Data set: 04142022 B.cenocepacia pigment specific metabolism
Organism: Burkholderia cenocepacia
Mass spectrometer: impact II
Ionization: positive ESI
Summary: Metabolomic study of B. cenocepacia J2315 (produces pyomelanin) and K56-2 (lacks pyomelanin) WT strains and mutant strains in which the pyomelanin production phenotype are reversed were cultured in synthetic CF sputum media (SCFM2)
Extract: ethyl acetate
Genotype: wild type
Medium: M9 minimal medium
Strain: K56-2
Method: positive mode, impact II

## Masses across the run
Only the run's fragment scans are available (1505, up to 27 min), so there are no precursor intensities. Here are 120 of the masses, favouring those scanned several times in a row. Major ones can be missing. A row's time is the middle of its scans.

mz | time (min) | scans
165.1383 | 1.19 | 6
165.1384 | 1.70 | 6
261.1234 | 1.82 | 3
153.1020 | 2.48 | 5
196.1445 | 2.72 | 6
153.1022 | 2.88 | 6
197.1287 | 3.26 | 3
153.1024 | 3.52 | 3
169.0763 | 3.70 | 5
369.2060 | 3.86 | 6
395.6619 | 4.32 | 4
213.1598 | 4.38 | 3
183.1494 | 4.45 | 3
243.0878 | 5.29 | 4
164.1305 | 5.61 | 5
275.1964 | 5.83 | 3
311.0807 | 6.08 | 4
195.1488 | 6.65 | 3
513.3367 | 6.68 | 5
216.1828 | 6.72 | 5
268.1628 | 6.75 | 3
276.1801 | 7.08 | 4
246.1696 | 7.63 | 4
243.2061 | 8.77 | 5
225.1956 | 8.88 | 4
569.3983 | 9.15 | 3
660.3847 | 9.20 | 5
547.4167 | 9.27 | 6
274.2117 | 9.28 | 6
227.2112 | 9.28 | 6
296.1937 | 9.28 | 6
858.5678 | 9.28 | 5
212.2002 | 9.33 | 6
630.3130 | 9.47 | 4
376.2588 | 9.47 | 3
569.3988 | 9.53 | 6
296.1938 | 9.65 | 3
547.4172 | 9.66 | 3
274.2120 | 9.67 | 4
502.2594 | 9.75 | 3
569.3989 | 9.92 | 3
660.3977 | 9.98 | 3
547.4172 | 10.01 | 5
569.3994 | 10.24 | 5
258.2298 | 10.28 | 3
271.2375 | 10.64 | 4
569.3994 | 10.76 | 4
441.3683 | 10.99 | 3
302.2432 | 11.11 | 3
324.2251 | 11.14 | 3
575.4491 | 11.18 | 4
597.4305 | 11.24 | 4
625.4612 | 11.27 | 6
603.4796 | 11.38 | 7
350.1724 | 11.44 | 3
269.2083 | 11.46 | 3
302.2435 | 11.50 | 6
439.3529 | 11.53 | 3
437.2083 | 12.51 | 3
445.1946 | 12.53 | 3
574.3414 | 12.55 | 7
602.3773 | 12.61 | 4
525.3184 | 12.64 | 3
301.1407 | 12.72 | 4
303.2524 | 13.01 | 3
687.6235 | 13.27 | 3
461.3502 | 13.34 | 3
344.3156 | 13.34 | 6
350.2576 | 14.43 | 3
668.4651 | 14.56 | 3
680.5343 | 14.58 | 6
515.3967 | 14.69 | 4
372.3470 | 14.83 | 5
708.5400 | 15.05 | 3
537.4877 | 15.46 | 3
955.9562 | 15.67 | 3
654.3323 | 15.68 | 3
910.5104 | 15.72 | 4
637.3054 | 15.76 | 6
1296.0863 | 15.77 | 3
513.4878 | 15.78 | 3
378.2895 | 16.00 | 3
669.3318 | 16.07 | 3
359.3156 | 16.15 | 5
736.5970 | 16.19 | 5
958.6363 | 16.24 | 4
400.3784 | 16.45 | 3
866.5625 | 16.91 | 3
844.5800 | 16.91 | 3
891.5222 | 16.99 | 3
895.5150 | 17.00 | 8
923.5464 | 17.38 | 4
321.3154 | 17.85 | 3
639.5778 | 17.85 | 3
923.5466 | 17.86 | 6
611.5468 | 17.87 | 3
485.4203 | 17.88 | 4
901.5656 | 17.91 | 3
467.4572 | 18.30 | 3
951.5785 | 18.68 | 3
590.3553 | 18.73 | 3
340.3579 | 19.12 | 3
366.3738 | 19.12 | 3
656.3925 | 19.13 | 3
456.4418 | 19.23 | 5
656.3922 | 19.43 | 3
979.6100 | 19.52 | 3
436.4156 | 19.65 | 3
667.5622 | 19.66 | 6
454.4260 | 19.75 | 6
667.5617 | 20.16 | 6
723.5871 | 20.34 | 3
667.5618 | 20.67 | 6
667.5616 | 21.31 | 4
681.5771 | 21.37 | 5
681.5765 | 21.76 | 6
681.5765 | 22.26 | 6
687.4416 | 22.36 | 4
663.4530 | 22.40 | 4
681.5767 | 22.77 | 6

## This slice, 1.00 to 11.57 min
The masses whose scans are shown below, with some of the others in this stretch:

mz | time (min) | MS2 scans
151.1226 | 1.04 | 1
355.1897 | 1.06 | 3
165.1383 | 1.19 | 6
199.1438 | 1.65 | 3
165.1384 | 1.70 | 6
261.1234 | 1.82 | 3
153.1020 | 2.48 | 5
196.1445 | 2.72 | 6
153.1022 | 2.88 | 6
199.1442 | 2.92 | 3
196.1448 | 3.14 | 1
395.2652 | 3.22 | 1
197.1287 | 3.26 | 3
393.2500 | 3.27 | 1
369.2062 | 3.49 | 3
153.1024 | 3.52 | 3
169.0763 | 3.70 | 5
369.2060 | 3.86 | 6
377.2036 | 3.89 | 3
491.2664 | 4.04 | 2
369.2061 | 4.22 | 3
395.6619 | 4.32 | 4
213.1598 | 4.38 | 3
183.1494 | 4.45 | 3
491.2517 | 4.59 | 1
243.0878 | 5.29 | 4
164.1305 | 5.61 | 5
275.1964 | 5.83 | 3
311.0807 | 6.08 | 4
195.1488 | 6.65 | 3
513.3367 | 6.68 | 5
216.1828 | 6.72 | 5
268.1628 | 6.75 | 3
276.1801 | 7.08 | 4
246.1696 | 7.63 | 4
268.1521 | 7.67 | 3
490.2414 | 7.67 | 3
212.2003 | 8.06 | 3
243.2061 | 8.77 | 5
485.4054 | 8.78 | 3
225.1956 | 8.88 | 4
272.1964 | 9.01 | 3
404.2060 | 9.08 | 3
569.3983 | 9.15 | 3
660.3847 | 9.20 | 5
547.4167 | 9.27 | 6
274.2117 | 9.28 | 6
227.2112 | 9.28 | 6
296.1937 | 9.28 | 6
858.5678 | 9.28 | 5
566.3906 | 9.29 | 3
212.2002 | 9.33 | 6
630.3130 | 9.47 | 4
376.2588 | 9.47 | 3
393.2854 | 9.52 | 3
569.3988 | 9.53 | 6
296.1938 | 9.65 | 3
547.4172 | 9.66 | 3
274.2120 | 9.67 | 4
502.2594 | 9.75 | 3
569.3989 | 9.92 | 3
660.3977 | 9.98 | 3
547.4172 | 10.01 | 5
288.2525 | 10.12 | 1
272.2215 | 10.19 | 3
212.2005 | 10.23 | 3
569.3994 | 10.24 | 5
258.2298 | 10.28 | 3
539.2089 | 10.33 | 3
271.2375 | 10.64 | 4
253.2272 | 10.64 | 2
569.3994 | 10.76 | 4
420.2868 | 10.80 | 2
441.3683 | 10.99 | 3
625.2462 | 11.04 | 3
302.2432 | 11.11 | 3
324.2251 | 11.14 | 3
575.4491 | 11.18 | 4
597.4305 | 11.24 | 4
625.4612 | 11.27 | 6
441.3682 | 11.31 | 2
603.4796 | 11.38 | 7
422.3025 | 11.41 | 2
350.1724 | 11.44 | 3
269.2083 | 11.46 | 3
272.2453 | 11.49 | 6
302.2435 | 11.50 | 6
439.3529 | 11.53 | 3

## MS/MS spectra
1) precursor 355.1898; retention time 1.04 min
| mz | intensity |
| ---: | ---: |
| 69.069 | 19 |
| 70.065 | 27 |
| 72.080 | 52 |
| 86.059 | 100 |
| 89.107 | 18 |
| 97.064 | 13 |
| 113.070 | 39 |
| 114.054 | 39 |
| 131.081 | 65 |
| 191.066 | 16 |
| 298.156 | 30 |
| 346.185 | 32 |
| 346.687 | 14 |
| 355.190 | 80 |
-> By mass alone: 131.081 C5H11N2O2+, 114.054 C5H8NO2+, 113.070 C5H9N2O+, 89.107 C4H13N2+, 86.059 C4H8NO+, 72.080 C4H10N+, 70.065 C4H8N+, 69.069 C5H9+. Possible markers: 70.065 (proline immonium). Candidate ion formulas, none certain: C14H31N2O6S+, score 0.15.

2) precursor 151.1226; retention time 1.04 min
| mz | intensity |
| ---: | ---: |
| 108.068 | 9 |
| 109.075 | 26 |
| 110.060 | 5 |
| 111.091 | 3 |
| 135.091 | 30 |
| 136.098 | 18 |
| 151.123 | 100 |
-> Likely formula C9H14N2 ([M+H]+, ion C9H15N2+).
Peak assignments:
- 108.068 C6H8N2+•
- 109.075 C6H9N2+
- 111.091 C6H11N2+
- 135.091 C8H11N2+
- 136.098 C8H12N2+•
- 151.123 precursor

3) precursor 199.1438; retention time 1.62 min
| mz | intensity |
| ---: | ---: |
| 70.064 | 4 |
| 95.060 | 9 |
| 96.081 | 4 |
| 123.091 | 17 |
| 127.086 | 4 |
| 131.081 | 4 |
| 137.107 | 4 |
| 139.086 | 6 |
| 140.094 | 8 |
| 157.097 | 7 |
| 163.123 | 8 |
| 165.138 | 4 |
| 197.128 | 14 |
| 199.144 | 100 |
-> Ion formula probably C10H19N2O2+.
Peak assignments:
- 70.064 C4H8N+
- 95.060 C5H7N2+
- 96.081 C6H10N+
- 123.091 C7H11N2+
- 127.086 C6H11N2O+
- 131.081 C5H11N2O2+
- 137.107 C8H13N2+
- 139.086 C7H11N2O+
- 157.097 C7H13N2O2+
- 163.123 C10H15N2+
- 199.144 precursor

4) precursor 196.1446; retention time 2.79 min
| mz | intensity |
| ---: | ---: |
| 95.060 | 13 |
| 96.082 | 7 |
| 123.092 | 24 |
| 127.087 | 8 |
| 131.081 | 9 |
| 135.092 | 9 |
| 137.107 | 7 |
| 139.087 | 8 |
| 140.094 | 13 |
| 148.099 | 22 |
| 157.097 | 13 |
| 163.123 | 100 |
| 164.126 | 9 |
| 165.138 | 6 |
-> Likely formula C10H17N3O ([M+H]+, ion C10H18N3O+).

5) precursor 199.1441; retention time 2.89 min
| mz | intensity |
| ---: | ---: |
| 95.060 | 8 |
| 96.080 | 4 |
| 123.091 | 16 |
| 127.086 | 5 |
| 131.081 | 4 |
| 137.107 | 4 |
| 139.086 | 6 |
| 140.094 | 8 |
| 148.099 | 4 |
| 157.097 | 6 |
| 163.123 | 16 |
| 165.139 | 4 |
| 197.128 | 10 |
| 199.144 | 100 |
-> Ion formula probably C10H19N2O2+.
Peak assignments:
- 95.060 C5H7N2+
- 96.080 C6H10N+
- 123.091 C7H11N2+
- 127.086 C6H11N2O+
- 131.081 C5H11N2O2+
- 137.107 C8H13N2+
- 139.086 C7H11N2O+
- 148.099 C9H12N2+•
- 157.097 C7H13N2O2+
- 163.123 C10H15N2+
- 199.144 precursor

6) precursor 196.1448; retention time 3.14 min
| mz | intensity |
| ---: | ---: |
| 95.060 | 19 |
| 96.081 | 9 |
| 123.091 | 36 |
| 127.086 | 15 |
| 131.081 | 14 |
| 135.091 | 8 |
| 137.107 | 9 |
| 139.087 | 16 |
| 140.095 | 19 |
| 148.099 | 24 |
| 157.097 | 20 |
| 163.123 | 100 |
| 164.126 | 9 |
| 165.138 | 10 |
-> Likely formula C10H17N3O ([M+H]+, ion C10H18N3O+).

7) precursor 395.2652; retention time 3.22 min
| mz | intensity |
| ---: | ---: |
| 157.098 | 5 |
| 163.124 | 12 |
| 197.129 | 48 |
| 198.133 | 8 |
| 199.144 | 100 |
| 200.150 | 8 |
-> Ion formula probably C20H35N4O4+.
Peak assignments:
- 197.129 C10H17N2O2+
- 199.144 C10H19N2O2+

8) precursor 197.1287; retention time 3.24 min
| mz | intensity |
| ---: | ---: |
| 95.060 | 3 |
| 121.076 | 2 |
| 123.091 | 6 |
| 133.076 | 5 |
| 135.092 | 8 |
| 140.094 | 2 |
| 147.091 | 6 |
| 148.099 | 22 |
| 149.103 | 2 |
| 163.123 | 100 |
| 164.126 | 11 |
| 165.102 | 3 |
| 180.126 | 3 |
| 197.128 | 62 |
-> The ion is C10H17N2O2+.

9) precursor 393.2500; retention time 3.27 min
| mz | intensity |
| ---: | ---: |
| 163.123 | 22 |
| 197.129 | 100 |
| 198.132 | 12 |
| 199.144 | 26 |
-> Ion formula probably C20H33N4O4+.

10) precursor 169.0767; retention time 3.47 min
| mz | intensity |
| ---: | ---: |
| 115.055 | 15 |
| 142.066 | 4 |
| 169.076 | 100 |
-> [M+H]+ of C11H8N2; best candidate, uncertain: Norharman, c1ccc2c(c1)[nH]c1cnccc12. Likely class: Indoles and derivatives.
Peak assignments:
- 115.055 C9H7+
- 169.076 precursor
Chance of each structure for C11H8N2 [M+H]+:
- Norharman, c1ccc2c(c1)[nH]c1cnccc12: 54%
- 5-Carboline, c1ccc2c(c1)[nH]c1ccncc12: 4%
- none of these: 42%

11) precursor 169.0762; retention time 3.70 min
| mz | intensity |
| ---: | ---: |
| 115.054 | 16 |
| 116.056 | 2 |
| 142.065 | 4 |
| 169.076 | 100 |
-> [M+H]+ of C11H8N2; best candidate, uncertain: Norharman, c1ccc2c(c1)[nH]c1cnccc12. Likely class: Indoles and derivatives.
Peak assignments:
- 115.054 C9H7+
- 142.065 C10H8N+
- 169.076 precursor
Chance of each structure for C11H8N2 [M+H]+:
- Norharman, c1ccc2c(c1)[nH]c1cnccc12: 54%
- 5-Carboline, c1ccc2c(c1)[nH]c1ccncc12: 4%
- none of these: 42%

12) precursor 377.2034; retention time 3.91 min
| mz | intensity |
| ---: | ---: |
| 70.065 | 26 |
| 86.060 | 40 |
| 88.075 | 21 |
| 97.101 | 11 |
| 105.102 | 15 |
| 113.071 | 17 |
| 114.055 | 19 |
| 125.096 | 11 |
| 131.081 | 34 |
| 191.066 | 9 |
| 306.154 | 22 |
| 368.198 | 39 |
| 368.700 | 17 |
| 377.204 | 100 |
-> By mass alone: 125.096 C8H13O+, 114.055 C5H8NO2+, 113.071 C5H9N2O+, 105.102 C4H13N2O+, 97.101 C7H13+, 88.075 C4H10NO+, 86.060 C4H8NO+, 70.065 C4H8N+. Possible markers: 70.065 (proline immonium).

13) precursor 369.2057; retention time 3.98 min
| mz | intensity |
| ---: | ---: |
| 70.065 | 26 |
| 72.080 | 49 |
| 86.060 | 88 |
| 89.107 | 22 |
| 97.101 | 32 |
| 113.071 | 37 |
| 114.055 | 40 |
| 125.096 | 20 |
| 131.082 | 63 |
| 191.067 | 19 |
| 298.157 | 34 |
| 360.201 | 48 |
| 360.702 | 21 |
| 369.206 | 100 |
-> By mass alone: 125.096 C8H13O+, 114.055 C5H8NO2+, 113.071 C5H9N2O+, 97.101 C7H13+, 89.107 C4H13N2+, 86.060 C4H8NO+, 72.080 C4H10N+, 70.065 C4H8N+. Possible markers: 70.065 (proline immonium).

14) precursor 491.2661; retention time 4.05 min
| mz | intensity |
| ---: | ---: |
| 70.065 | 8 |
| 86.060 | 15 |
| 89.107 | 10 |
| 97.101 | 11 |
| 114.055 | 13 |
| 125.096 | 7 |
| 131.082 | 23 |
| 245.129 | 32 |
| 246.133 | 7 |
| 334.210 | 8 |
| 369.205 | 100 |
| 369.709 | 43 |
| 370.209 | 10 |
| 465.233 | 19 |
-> By mass alone: 125.096 C8H13O+, 114.055 C5H8NO2+, 97.101 C7H13+, 89.107 C4H13N2+, 86.060 C4H8NO+, 70.065 C4H8N+.

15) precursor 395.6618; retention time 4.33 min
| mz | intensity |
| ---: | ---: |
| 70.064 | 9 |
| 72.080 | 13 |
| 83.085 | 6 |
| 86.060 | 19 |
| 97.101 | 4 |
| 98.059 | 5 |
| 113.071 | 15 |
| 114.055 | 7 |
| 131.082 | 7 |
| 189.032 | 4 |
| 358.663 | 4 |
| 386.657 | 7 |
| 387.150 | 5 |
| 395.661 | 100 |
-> By mass alone: 114.055 C5H8NO2+, 113.071 C5H9N2O+, 97.101 C7H13+, 86.060 C4H8NO+, 83.085 C6H11+, 72.080 C4H10N+, 70.064 C4H8N+. Possible markers: 70.064 (proline immonium).

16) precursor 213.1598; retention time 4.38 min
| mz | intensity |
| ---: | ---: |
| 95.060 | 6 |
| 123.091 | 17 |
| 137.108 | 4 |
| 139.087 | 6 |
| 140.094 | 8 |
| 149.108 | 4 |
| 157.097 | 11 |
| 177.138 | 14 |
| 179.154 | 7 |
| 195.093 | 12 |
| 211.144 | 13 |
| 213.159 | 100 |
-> Likely formula C11H20N2O2 ([M+H]+, ion C11H21N2O2+).
Peak assignments:
- 95.060 C5H7N2+
- 123.091 C7H11N2+
- 139.087 C7H11N2O+
- 149.108 C9H13N2+
- 157.097 C7H13N2O2+
- 177.138 C11H17N2+
- 213.159 precursor

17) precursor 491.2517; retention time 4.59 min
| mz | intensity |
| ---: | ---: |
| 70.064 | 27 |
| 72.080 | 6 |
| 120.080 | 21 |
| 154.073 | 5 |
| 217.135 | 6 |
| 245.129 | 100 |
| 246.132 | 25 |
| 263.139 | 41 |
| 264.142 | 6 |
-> By mass alone: 120.080 C8H10N+, 72.080 C4H10N+, 70.064 C4H8N+. Possible markers: 120.080 (phenylalanine immonium), 70.064 (proline immonium).

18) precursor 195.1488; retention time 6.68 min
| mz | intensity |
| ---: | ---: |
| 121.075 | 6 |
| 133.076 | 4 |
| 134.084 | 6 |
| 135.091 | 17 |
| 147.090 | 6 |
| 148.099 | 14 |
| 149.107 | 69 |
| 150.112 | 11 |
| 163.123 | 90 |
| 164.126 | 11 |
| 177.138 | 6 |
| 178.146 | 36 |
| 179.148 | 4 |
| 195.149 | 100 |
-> The ion is C11H19N2O+. Likely class: Diazines.
Peak assignments:
- 121.075 C7H9N2+
- 133.076 C8H9N2+
- 135.091 C8H11N2+
- 147.090 C9H11N2+
- 148.099 C9H12N2+•
- 149.107 C9H13N2+
- 163.123 C10H15N2+
- 177.138 C11H17N2+
- 178.146 C11H18N2+•
- 195.149 precursor

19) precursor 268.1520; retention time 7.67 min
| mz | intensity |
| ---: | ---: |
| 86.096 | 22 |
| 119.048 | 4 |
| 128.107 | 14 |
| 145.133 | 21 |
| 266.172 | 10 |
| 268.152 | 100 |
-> Likely formula C12H23NO4 ([M+Na]+, ion C12H23NNaO4+). Another ion of the same compound would help confirm this.
Peak assignments:
- 86.096 C5H12N+
- 119.048 C8H7O+
- 128.107 C7H14NO+
- 268.152 precursor

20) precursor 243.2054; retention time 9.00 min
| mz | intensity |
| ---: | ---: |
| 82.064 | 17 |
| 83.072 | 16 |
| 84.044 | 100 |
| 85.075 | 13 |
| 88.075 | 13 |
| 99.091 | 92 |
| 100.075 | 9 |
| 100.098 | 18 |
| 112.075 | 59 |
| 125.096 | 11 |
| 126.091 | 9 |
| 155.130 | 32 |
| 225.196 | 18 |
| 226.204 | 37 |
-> Ion formula probably C13H27N2O2+. Another ion of the same compound would help confirm this.
Peak assignments:
- 82.064 C5H8N+
- 84.044 C4H6NO+
- 85.075 C4H9N2+
- 88.075 C4H10NO+
- 99.091 C5H11N2+
- 100.075 C5H10NO+
- 112.075 C6H10NO+
- 125.096 C8H13O+
- 126.091 C7H12NO+
- 225.196 C13H25N2O+

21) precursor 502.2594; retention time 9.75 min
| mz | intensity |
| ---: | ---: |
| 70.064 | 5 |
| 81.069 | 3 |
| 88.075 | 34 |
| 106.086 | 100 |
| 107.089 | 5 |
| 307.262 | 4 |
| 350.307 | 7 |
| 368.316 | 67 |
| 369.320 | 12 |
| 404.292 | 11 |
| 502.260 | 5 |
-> By mass alone: 106.086 C4H12NO2+, 88.075 C4H10NO+.

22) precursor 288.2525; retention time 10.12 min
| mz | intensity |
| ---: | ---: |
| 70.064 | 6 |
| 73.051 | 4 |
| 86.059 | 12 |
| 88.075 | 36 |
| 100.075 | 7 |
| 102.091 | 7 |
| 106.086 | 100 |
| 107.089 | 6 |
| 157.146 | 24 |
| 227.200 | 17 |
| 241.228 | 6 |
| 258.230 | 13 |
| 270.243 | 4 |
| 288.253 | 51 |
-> Lauryl diethanolamide, CCCCCCCCCCCC(=O)N(CCO)CCO or a close isomer (C16H33NO3, [M+H]+). Likely class: Fatty Acyls.
Peak assignments:
- 70.064 C4H8N+
- 86.059 C4H8NO+
- 88.075 C4H10NO+
- 100.075 C5H10NO+
- 102.091 C5H12NO+
- 106.086 C4H12NO2+
- 227.200 C14H27O2+
- 270.243 C16H32NO2+
- 288.253 precursor
Chance of each structure for C16H33NO3 [M+H]+:
- Lauryl diethanolamide, CCCCCCCCCCCC(=O)N(CCO)CCO: 15%
- none of these: 85%

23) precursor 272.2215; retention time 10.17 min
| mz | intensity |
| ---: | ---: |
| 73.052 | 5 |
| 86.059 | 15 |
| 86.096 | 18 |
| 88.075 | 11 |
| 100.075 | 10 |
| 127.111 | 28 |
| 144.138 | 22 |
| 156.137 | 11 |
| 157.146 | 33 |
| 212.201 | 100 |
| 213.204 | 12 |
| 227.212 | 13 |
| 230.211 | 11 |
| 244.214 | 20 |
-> Likely formula C15H29NO3 ([M+H]+, ion C15H30NO3+). Likely class: Fatty Acyls.
Peak assignments:
- 86.059 C4H8NO+
- 86.096 C5H12N+
- 88.075 C4H10NO+
- 100.075 C5H10NO+
- 127.111 C8H15O+
- 144.138 C8H18NO+
- 156.137 C9H18NO+
- 212.201 C13H26NO+
- 230.211 C13H28NO2+

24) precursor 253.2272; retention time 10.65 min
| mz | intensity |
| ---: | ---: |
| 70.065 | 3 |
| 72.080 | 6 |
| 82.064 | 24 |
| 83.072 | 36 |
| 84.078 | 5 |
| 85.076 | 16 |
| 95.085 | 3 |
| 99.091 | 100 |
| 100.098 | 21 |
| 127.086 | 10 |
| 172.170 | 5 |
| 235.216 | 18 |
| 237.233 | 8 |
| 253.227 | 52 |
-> Ion formula probably C15H29N2O+.
Peak assignments:
- 72.080 C4H10N+
- 82.064 C5H8N+
- 85.076 C4H9N2+
- 99.091 C5H11N2+
- 127.086 C6H11N2O+
- 172.170 C10H22NO+
- 235.216 C15H27N2+
- 253.227 precursor

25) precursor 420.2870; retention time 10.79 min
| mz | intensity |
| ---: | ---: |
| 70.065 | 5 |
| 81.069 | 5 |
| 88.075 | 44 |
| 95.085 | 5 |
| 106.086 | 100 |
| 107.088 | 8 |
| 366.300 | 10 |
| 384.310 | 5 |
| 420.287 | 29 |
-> By mass alone: 106.086 C4H12NO2+, 88.075 C4H10NO+, 81.069 C6H9+, 70.065 C4H8N+. Candidate ion formulas, none certain: C28H38NO2+, score 0.11.

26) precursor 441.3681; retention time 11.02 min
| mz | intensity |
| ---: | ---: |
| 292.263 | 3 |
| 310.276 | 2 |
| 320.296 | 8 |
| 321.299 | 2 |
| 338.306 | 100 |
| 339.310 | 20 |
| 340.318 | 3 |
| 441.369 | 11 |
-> Tentatively CCCCCCC(O)CC=CCCCCCCCC(=O)NCCC[N+](C)(C)CC(=O)[O-] or a related isomer (C25H48N2O4, [M+H]+).
Peak assignments:
- 338.306 C21H40NO2+
- 441.369 precursor
Chance of each structure for C25H48N2O4 [M+H]+:
- CCCCCCC(O)CC=CCCCCCCCC(=O)NCCC[N+](C)(C)CC(=O)[O-]: 34%
- CCCCC=CCCCCCCCCCC(O)CC(=O)NCCC[N+](C)(C)CC(=O)[O-] (in silico): 7%
- none of these: 59%

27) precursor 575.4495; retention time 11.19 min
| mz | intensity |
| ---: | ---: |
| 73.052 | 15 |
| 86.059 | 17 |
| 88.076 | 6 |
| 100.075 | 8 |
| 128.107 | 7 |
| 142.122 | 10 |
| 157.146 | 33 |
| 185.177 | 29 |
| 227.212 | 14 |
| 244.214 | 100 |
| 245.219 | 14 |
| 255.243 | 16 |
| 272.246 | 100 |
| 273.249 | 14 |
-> By mass alone: 128.107 C7H14NO+, 88.076 C4H10NO+, 86.059 C4H8NO+.

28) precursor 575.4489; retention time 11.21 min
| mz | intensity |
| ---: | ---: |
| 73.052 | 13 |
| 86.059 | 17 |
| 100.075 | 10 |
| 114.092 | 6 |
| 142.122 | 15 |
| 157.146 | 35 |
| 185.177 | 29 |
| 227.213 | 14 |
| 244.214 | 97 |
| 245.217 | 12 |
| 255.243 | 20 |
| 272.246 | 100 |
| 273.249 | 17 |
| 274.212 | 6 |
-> By mass alone: 114.092 C6H12NO+, 86.059 C4H8NO+.

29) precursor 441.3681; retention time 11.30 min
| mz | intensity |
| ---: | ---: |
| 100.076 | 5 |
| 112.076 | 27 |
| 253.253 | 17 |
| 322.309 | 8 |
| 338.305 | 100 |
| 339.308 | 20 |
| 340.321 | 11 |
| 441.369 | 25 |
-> Ion formula probably C25H49N2O4+.
Peak assignments:
- 100.076 C5H10NO+
- 112.076 C6H10NO+
- 253.253 C17H33O+
- 322.309 C21H40NO+
- 338.305 C21H40NO2+
- 340.321 C21H42NO2+
- 441.369 precursor

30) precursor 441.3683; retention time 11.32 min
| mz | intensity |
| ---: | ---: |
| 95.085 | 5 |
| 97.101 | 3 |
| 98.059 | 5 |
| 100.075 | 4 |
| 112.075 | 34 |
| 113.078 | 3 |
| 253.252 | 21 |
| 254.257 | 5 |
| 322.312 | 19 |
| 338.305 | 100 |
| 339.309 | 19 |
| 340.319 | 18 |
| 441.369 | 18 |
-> Ion formula probably C25H49N2O4+.
Peak assignments:
- 95.085 C7H11+
- 98.059 C5H8NO+
- 112.075 C6H10NO+
- 253.252 C17H33O+
- 338.305 C21H40NO2+
- 340.319 C21H42NO2+
- 441.369 precursor

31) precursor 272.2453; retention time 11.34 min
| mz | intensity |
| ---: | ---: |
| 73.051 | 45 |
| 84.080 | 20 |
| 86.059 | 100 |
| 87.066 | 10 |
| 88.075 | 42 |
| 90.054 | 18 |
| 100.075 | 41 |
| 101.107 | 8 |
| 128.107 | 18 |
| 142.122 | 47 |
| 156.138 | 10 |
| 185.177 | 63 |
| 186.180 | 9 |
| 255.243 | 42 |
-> By mass alone: 101.107 C5H13N2+.

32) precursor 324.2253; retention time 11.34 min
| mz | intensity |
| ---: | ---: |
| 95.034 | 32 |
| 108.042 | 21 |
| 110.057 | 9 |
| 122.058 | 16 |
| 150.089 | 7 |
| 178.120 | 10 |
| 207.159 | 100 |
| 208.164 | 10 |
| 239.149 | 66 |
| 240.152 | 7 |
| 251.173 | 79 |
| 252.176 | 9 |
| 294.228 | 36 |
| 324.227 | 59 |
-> Likely formula C15H31N3O3 ([M+Na]+, ion C15H31N3NaO3+). Another ion of the same compound would help confirm this.
Peak assignments:
- 108.042 C4H7NNaO+
- 110.057 C4H9NNaO+
- 122.058 C5H9NNaO+
- 150.089 C7H13NNaO+
- 178.120 C9H17NNaO+
- 324.227 precursor

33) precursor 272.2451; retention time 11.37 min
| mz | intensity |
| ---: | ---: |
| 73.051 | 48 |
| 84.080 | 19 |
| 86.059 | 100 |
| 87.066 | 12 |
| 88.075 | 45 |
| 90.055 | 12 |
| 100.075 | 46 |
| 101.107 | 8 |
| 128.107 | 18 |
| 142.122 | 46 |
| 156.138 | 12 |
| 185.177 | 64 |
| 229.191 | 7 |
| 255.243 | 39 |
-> By mass alone: 101.107 C5H13N2+.

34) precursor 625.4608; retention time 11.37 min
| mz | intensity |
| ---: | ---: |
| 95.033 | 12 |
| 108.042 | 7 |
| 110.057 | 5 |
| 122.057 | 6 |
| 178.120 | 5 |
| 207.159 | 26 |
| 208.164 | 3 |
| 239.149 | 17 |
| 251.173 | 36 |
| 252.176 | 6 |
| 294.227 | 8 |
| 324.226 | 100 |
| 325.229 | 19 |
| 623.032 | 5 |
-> Ion formula probably C30H62N6NaO6+.
Peak assignments:
- 108.042 C4H7NNaO+
- 110.057 C4H9NNaO+
- 122.057 C5H9NNaO+
- 178.120 C9H17NNaO+

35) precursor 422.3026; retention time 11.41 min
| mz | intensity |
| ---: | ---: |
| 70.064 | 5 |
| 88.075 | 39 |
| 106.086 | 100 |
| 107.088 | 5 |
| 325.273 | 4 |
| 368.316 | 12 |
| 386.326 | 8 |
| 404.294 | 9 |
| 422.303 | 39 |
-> By mass alone: 106.086 C4H12NO2+, 88.075 C4H10NO+. Candidate ion formulas, none certain: C23H40N3O4+, score 0.17.

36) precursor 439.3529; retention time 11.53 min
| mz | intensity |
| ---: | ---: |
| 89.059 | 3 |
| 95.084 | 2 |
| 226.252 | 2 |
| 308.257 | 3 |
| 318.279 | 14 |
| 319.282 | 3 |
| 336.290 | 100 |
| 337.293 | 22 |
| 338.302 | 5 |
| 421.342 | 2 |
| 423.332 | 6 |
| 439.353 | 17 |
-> Formula C25H46N2O4 ([M+H]+), rings plus double bonds: 4. No structure assigned.
Peak assignments:
- 318.279 C21H36NO+
- 336.290 C21H38NO2+
- 338.302 C21H40NO2+
- 439.353 precursor

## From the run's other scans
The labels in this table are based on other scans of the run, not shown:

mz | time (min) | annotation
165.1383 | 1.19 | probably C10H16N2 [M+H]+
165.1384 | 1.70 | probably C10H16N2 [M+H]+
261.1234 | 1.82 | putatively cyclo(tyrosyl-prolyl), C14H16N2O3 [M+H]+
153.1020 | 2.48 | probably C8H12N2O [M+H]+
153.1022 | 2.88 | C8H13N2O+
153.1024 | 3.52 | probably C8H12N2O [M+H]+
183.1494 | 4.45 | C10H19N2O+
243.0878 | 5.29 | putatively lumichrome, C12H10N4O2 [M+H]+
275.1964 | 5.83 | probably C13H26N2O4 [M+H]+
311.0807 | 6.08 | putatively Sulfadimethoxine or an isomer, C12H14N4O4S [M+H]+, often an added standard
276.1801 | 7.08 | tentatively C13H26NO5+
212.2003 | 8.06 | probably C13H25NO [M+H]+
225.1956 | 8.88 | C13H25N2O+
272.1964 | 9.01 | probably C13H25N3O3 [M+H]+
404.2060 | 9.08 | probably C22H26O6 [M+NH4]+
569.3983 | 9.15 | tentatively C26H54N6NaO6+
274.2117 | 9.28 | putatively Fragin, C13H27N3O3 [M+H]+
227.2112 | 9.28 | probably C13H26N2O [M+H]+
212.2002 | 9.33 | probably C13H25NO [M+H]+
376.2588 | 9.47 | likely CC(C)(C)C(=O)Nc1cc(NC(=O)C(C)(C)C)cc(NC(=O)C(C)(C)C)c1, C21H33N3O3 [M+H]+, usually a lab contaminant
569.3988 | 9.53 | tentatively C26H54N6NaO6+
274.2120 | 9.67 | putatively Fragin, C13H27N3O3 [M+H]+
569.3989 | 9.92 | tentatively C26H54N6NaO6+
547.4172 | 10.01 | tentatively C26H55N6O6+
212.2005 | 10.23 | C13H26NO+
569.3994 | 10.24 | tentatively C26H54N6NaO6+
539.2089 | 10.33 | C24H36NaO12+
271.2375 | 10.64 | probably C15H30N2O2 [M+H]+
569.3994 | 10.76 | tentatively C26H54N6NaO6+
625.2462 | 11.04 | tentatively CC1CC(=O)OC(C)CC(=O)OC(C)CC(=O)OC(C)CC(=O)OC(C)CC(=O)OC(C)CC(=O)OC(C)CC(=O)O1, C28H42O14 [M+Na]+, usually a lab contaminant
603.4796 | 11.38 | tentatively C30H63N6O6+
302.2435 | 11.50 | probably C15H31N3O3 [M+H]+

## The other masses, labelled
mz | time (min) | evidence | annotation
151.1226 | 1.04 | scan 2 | probably C9H14N2 [M+H]+
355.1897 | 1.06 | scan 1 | no label
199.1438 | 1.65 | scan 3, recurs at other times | tentatively C10H19N2O2+ (perhaps background, or a peak's tail)
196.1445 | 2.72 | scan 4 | probably C10H17N3O [M+H]+
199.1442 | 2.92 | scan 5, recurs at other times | tentatively C10H19N2O2+ (perhaps background, or a peak's tail)
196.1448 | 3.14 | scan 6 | probably C10H17N3O [M+H]+
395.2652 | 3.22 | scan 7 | tentatively C20H35N4O4+
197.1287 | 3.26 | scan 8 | probably C10H17N2O2+
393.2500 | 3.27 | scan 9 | tentatively C20H33N4O4+
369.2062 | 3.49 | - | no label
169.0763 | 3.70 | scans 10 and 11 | tentatively Norharman, C11H8N2 [M+H]+
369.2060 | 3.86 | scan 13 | no label
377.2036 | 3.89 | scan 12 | no label
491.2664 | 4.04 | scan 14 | no label
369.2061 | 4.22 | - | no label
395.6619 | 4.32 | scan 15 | no label
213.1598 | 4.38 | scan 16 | probably C11H20N2O2 [M+H]+
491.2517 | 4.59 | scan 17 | no label
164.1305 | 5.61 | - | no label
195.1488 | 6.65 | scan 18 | C11H19N2O+
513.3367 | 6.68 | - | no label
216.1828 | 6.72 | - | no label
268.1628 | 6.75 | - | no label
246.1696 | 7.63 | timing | probably [M+H]+ of the molecule that gives 268.1521 (C12H23NO4)
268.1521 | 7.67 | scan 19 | probably C12H23NO4 [M+Na]+
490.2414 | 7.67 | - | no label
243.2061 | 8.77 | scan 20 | tentatively C13H27N2O2+
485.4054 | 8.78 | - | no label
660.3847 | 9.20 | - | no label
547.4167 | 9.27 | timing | probably [2M+H]+ of the molecule that gives 274.2117 (putatively Fragin)
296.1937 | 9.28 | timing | probably [M+Na]+ of the molecule that gives 274.2117 (putatively Fragin)
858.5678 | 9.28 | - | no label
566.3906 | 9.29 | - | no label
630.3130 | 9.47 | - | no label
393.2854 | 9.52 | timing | probably [M+NH4]+ of the molecule that gives 376.2588 (C21H33N3O3), usually a lab contaminant
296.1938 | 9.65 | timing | probably [M+Na]+ of the molecule that gives 274.2120 (putatively Fragin)
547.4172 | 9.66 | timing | probably [2M+H]+ of the molecule that gives 274.2120 (putatively Fragin)
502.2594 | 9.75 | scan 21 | no label
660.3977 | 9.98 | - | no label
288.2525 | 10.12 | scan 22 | Lauryl diethanolamide or an isomer, C16H33NO3 [M+H]+, usually a lab contaminant
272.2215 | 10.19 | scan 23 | probably C15H29NO3 [M+H]+
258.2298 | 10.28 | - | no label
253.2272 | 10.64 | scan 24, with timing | probably [M+H-H2O]+ of the molecule that gives 271.2375 (C15H30N2O2)
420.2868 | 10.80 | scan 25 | no label
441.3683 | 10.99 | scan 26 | tentatively CCCCCCC(O)CC=CCCCCCCCC(=O)NCCC[N+](C)(C)CC(=O)[O-] or an isomer, C25H48N2O4 [M+H]+
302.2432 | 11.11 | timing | probably [M+H]+ of the molecule that gives 324.2251 (C15H31N3O3)
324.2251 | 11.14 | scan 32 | probably C15H31N3O3 [M+Na]+
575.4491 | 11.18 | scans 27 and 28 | no label
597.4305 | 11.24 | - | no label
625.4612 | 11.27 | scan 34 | tentatively C30H62N6NaO6+
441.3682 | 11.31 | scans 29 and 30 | tentatively C25H49N2O4+
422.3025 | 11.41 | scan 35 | no label
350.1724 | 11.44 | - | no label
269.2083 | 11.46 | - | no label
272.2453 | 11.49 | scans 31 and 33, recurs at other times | no label (perhaps background, or a peak's tail)
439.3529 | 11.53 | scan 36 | probably C25H46N2O4 [M+H]+

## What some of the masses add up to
- At 7.67 min, 2 masses probably come from one molecule, C12H23NO4: 268.1521 [M+Na]+ and 246.1696 [M+H]+.
- At 9.28 min, 3 masses probably come from one molecule, putatively Fragin (C13H27N3O3): 274.2117 [M+H]+, 296.1937 [M+Na]+ and 547.4167 [2M+H]+.
- At 9.47 min, 2 masses probably come from one molecule, likely CC(C)(C)C(=O)Nc1cc(NC(=O)C(C)(C)C)cc(NC(=O)C(C)(C)C)c1 (C21H33N3O3), usually a lab contaminant: 376.2588 [M+H]+ and 393.2854 [M+NH4]+.
- At 9.67 min, 3 masses probably come from one molecule, putatively Fragin (C13H27N3O3): 274.2120 [M+H]+, 296.1938 [M+Na]+ and 547.4172 [2M+H]+.
- At 10.64 min, 2 masses probably come from one molecule, C15H30N2O2: 271.2375 [M+H]+ and 253.2272 [M+H-H2O]+.
- At 11.14 min, 2 masses probably come from one molecule, C15H31N3O3: 324.2251 [M+Na]+ and 302.2432 [M+H]+.